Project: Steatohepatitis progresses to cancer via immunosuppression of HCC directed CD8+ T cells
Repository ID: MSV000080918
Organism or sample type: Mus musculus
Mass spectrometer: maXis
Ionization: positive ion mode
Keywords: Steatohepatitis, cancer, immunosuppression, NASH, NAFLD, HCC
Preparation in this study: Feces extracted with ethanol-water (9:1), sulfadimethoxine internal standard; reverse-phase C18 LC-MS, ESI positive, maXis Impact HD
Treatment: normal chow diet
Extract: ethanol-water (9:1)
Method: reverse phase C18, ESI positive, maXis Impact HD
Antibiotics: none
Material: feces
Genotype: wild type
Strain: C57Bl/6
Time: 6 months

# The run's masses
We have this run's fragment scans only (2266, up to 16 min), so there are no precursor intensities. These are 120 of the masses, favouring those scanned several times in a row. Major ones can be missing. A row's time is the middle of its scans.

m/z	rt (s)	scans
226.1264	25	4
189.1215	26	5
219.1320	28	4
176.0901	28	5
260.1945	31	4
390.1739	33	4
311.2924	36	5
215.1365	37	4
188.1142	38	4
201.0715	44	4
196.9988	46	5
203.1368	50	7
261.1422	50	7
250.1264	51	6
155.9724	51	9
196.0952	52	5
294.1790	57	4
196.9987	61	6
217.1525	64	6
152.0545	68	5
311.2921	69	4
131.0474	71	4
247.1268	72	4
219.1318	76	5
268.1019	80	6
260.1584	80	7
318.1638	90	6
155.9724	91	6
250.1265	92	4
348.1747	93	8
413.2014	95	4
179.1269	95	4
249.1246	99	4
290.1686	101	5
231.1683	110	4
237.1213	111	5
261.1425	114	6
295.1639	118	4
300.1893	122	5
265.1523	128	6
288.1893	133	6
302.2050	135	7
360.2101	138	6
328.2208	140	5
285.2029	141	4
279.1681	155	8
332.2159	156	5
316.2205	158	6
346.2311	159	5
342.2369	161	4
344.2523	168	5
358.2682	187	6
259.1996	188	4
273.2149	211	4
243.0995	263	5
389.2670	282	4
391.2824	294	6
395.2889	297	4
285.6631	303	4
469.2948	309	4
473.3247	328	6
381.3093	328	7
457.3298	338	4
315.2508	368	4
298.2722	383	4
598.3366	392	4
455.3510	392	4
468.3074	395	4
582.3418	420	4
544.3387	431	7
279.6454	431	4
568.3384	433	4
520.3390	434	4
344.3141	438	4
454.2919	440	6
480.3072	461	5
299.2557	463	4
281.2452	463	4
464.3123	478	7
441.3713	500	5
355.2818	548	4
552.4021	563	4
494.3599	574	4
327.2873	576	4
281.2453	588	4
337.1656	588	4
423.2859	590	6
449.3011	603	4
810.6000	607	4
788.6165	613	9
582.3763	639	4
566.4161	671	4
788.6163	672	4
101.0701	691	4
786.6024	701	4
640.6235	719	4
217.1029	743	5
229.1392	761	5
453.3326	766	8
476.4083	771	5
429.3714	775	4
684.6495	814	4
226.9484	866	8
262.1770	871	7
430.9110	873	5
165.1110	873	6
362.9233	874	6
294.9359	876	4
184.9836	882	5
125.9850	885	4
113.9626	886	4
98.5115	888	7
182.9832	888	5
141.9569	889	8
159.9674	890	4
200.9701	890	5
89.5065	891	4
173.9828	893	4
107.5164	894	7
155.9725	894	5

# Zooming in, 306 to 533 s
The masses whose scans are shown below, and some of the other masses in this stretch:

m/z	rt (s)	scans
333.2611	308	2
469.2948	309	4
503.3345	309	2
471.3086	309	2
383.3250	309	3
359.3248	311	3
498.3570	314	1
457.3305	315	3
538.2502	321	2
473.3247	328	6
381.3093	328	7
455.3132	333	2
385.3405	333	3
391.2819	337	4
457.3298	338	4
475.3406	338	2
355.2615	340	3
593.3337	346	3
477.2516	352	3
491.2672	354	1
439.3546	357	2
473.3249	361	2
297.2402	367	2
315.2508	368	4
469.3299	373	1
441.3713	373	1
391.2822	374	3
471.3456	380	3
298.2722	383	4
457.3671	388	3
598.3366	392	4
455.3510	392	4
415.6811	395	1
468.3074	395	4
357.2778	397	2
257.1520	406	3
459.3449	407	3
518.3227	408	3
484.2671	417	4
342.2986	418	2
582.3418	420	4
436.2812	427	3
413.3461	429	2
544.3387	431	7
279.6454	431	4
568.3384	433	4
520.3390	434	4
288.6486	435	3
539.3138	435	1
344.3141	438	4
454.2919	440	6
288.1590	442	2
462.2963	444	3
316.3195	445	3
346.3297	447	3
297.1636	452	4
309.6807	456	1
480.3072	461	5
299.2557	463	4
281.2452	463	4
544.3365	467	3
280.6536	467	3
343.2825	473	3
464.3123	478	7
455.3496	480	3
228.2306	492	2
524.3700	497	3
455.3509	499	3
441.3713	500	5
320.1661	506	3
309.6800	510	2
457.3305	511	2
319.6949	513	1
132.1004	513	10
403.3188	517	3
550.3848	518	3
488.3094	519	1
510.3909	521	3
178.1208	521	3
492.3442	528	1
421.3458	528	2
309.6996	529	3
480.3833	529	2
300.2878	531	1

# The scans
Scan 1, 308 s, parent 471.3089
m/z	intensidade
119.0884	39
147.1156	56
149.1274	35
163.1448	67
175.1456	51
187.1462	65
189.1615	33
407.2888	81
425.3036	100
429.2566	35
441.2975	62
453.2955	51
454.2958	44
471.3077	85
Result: Fragment formulas: 441.2975 C28H41O4+, 425.3036 C28H41O3+, 407.2888 C28H39O2+, 187.1462 C14H19+. Ion formula C29H43O5+; adduct and structure open.

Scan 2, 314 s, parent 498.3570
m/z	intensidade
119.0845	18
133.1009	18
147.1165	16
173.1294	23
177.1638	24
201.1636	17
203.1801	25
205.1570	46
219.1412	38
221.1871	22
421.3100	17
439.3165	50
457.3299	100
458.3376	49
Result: Tentative composition C31H48NO4+. Another ion of the same compound would help confirm this.

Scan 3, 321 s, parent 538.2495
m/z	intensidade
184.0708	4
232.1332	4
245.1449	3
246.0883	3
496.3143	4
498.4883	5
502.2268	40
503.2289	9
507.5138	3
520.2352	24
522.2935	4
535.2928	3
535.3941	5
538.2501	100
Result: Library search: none. Candidate ion formulas, none certain: C30H34F2N3O4+, score 0.19; C27H35F3N3O5+, score 0.17. Neutral losses: H2O to 520.2352, 2 H2O to 502.2268.

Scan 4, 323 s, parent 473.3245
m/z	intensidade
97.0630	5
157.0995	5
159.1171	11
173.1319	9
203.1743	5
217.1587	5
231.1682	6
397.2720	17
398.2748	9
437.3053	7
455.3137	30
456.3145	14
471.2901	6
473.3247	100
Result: Peaks explained: 455.3137 C29H43O4+, 397.2720 C26H37O3+. Ion formula C29H45O5+; adduct and structure open.

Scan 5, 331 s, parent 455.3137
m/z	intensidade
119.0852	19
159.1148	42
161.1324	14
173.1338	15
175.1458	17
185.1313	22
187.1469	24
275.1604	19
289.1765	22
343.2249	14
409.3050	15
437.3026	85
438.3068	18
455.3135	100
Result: Ion formula C29H43O4+; adduct and structure open.

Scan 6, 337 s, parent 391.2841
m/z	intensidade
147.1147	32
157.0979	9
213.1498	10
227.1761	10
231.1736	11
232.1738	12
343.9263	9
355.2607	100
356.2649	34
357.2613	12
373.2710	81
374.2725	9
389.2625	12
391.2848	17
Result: Fragments: 373.2710 C24H37O3+, 355.2607 C24H35O2+. Ion formula C24H39O4+; adduct and structure open. Class: Steroids and steroid derivatives.

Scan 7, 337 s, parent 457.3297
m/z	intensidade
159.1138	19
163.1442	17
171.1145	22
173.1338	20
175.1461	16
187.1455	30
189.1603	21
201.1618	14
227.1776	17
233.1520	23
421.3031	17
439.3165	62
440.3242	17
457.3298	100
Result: Assigned ions: 439.3165 C29H43O3+, 233.1520 C15H21O2+, 187.1455 C14H19+, 171.1145 C13H15+. Ion formula C29H45O4+; adduct and structure open.

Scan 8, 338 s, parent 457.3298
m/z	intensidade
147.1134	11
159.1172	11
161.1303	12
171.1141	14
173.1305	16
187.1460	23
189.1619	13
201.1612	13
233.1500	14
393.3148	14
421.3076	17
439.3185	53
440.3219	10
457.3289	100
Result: Peaks explained: 439.3185 C29H43O3+, 421.3076 C29H41O2+, 187.1460 C14H19+, 173.1305 C13H17+. Ion formula C29H45O4+; adduct and structure open.

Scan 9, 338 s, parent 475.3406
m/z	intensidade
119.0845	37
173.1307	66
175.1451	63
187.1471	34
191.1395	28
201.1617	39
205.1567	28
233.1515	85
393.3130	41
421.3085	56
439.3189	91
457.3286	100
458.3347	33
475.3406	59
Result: Fragment formulas: 457.3286 C29H45O4+, 439.3189 C29H43O3+, 233.1515 C15H21O2+. Likely formula C29H46O5 ([M+H]+, ion C29H47O5+).

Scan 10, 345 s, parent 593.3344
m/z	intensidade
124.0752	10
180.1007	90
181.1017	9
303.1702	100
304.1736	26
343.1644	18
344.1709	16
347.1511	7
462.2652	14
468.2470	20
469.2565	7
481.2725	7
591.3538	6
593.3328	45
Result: Fragments: 344.1709 C22H22N3O+, 180.1007 C10H14NO2+, 124.0752 C7H10NO+. Likely formula C33H44N4O6 ([M+H]+, ion C33H45N4O6+). Class: Tetrapyrroles and derivatives.
Possible structures for C33H44N4O6 [M+H]+ (probability): Urobilinogen, CCC1=C(C)C(Cc2[nH]c(Cc3[nH]c(CC4NC(=O)C(C)=C4CC)c(C)c3CCC(=O)O)c(CCC(=O)O)c2C)NC1=O 0.47 | CCC1=C(C)C(Cc2[nH]c(Cc3[nH]c(CC4NC(=O)C(CC)=C4C)c(C)c3CCC(=O)O)c(CCC(=O)O)c2C)NC1=O 0.14 | other 0.39

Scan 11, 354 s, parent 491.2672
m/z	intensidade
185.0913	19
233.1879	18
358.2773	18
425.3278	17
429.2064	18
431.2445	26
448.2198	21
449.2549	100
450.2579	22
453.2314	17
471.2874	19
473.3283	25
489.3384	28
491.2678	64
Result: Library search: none. No confident formula. Neutral losses: C2H2O to 449.2549, C2H4O2 to 431.2445.

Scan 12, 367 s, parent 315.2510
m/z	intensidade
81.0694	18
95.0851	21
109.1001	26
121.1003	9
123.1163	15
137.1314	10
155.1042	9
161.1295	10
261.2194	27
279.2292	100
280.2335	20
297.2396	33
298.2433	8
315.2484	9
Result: Assigned ions: 297.2396 C18H33O3+, 279.2292 C18H31O2+, 261.2194 C18H29O+. Ion formula C18H35O4+; adduct and structure open.

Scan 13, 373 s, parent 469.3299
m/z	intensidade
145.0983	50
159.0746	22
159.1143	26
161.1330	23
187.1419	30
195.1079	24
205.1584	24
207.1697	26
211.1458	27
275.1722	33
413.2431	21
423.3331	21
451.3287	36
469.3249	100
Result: Ion formula C30H45O4+; adduct and structure open. A better scan would help confirm this. Much of the strong signal is not assigned to this ion.

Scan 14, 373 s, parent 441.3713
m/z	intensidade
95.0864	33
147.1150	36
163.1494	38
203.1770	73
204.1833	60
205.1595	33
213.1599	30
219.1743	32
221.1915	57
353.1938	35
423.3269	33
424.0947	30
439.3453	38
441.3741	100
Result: The ion at 221.1915 would be the monomer if this is a proton-bound dimer. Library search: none. No confident formula. Small ions: 147.1150 C11H15+.

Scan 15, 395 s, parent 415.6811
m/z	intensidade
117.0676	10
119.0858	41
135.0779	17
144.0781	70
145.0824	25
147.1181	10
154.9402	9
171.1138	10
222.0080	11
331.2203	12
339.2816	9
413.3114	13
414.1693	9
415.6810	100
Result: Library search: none. No confident formula.

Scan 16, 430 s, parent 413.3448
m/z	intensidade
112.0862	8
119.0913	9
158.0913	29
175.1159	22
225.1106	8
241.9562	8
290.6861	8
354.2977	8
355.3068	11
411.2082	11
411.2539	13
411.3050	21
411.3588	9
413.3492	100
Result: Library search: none. No confident formula.

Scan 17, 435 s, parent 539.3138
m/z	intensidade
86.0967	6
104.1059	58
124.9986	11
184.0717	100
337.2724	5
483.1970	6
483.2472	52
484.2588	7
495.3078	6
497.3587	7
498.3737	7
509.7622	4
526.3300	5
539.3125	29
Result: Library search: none. No confident formula. Neutral losses: C4H8 to 483.2472. Small ions: 104.1059 C5H14NO+, 86.0967 C5H12N+. Possible markers: 104.1059 (choline).

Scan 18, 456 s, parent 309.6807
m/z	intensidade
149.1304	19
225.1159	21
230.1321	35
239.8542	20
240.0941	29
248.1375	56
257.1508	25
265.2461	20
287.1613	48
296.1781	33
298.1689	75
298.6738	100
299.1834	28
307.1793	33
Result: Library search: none. No confident formula.

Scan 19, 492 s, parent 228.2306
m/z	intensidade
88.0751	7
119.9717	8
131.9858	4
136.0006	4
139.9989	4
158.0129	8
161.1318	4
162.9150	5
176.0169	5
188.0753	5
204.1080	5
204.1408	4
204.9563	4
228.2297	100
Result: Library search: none. No confident formula. Small ions: 88.0751 C4H10NO+.

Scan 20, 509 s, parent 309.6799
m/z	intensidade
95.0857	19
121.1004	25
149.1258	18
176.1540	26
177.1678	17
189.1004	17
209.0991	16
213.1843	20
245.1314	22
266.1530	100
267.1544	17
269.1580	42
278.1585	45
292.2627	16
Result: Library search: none. No confident formula. Small ions: 95.0857 C7H11+.

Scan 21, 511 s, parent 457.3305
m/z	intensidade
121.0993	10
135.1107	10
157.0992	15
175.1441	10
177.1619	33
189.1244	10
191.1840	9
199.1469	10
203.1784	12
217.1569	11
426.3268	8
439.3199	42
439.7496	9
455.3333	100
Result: Assigned ions: 439.3199 C29H43O3+, 177.1619 C13H21+. Tentative composition C29H45O4+.

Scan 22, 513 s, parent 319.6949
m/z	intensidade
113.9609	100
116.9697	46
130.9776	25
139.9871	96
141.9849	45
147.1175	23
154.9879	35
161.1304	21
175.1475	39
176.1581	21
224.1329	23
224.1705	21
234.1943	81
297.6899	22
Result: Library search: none. No confident formula.

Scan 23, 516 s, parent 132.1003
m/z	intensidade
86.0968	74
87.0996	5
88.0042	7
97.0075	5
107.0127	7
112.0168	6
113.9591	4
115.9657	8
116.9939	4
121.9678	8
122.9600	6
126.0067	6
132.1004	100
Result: [M+H]+ of C6H13NO2; a weak lead is Leucine, CC(C)CC(N)C(=O)O or something close to it. Class: Carboxylic acids and derivatives.

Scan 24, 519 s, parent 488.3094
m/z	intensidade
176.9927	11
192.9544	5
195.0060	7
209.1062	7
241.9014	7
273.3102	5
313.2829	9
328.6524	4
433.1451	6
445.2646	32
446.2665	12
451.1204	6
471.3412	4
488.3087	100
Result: A weak lead: LPE O-18:1, C23H48NO6P, [M+Na]+.

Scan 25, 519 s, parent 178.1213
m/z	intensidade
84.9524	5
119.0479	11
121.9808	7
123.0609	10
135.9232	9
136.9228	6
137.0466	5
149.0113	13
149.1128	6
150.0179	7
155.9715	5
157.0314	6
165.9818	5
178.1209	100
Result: Ion formula C11H16NO+; adduct and structure open. A better scan would help confirm this.

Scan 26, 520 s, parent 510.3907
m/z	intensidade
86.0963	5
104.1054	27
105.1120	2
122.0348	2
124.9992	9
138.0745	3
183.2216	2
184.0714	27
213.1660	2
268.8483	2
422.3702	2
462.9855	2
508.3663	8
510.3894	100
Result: Fragments: 184.0714 C5H15NO4P+, 124.9992 C2H6O4P+, 104.1054 C5H14NO+, 86.0963 C5H12N+. A weak lead: LPC O-18:0, C26H56NO6P, [M+H]+.

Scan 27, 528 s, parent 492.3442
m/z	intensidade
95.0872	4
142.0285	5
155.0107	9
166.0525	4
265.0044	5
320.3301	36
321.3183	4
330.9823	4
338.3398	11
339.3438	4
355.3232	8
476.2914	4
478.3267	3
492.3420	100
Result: Fragments: 478.3267 C24H49NO6P+, 338.3398 C22H44NO+, 320.3301 C22H42N+. Tentative composition C25H51NO6P+. Class: Glycerophospholipids.

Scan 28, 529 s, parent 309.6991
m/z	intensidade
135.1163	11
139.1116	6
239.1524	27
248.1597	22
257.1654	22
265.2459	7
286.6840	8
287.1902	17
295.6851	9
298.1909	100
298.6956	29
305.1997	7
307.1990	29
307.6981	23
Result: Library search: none. No confident formula.

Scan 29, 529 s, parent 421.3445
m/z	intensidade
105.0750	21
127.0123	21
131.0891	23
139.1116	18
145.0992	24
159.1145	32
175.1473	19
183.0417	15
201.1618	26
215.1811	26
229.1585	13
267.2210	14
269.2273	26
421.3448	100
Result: Fragments: 201.1618 C15H21+, 159.1145 C12H15+, 145.0992 C11H13+. Tentative composition C30H45O+.

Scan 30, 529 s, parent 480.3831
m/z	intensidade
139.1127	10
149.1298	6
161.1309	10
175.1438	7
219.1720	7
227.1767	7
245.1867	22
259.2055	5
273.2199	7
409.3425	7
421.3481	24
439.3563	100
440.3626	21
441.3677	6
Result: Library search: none. No confident formula. Small ions: 161.1309 C12H17+.

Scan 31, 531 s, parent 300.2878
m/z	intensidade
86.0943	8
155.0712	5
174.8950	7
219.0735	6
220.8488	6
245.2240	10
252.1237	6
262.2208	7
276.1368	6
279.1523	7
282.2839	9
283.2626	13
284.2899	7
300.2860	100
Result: Ion formula C18H38NO2+; adduct and structure open.

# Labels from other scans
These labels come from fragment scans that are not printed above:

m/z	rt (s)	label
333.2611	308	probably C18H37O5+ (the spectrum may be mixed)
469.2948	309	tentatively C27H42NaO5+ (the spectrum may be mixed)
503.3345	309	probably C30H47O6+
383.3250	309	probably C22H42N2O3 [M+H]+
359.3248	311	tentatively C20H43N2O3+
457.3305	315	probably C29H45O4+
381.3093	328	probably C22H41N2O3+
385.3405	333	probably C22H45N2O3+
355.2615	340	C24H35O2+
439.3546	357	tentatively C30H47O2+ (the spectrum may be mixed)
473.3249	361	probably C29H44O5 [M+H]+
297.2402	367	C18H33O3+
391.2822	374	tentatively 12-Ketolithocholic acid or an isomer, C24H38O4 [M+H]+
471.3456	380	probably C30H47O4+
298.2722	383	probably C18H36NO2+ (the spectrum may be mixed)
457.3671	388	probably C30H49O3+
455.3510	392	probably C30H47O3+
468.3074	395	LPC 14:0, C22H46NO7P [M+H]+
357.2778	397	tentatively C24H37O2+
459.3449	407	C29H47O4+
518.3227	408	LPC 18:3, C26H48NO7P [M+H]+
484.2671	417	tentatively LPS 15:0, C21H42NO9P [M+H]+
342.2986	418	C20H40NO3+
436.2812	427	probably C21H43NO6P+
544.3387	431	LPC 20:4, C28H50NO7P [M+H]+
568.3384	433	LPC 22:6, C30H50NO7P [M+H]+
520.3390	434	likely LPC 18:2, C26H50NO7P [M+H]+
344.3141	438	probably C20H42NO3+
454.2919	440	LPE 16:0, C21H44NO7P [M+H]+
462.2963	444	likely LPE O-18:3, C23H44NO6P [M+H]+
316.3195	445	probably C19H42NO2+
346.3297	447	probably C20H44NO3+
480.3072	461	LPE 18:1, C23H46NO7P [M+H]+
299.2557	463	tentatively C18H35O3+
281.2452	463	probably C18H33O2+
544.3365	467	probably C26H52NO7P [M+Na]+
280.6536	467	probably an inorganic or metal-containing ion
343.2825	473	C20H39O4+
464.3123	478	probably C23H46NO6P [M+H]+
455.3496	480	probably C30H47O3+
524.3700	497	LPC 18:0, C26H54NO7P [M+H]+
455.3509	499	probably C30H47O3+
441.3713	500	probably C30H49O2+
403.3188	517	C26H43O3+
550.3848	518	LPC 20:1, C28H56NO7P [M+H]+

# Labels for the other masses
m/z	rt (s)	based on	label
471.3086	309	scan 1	C29H43O5+
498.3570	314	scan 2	tentatively C31H48NO4+
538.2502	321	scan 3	not assigned
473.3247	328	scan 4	C29H45O5+
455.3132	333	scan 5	C29H43O4+
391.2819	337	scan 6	C24H39O4+
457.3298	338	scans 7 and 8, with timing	probably [M+H-H2O]+ of the molecule that gives 475.3406 (C29H46O5)
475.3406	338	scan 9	probably C29H46O5 [M+H]+
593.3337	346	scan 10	probably C33H44N4O6 [M+H]+
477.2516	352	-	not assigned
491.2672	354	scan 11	not assigned
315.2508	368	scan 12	C18H35O4+
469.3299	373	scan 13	probably C30H45O4+ (the spectrum may be mixed)
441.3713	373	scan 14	not assigned
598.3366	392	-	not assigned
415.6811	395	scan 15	not assigned
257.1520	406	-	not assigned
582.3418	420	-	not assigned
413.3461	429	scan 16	not assigned
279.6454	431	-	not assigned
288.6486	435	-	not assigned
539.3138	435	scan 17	not assigned
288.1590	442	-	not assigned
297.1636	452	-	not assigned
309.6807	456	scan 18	not assigned
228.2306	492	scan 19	not assigned
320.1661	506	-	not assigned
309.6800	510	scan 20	not assigned
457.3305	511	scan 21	tentatively C29H45O4+
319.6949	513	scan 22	not assigned
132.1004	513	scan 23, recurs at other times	tentatively Leucine or an isomer, C6H13NO2 [M+H]+ (perhaps background, or a peak's tail)
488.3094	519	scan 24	tentatively LPE O-18:1, C23H48NO6P [M+Na]+
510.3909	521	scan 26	tentatively LPC O-18:0, C26H56NO6P [M+H]+
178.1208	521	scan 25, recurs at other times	probably C11H16NO+ (perhaps background, or a peak's tail)
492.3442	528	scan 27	tentatively C25H51NO6P+
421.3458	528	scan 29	tentatively C30H45O+
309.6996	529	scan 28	not assigned
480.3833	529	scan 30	not assigned
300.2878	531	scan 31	probably C18H38NO2+

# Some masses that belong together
- At 338 s, 2 masses probably come from one molecule, C29H46O5: 475.3406 [M+H]+ and 457.3298 [M+H-H2O]+.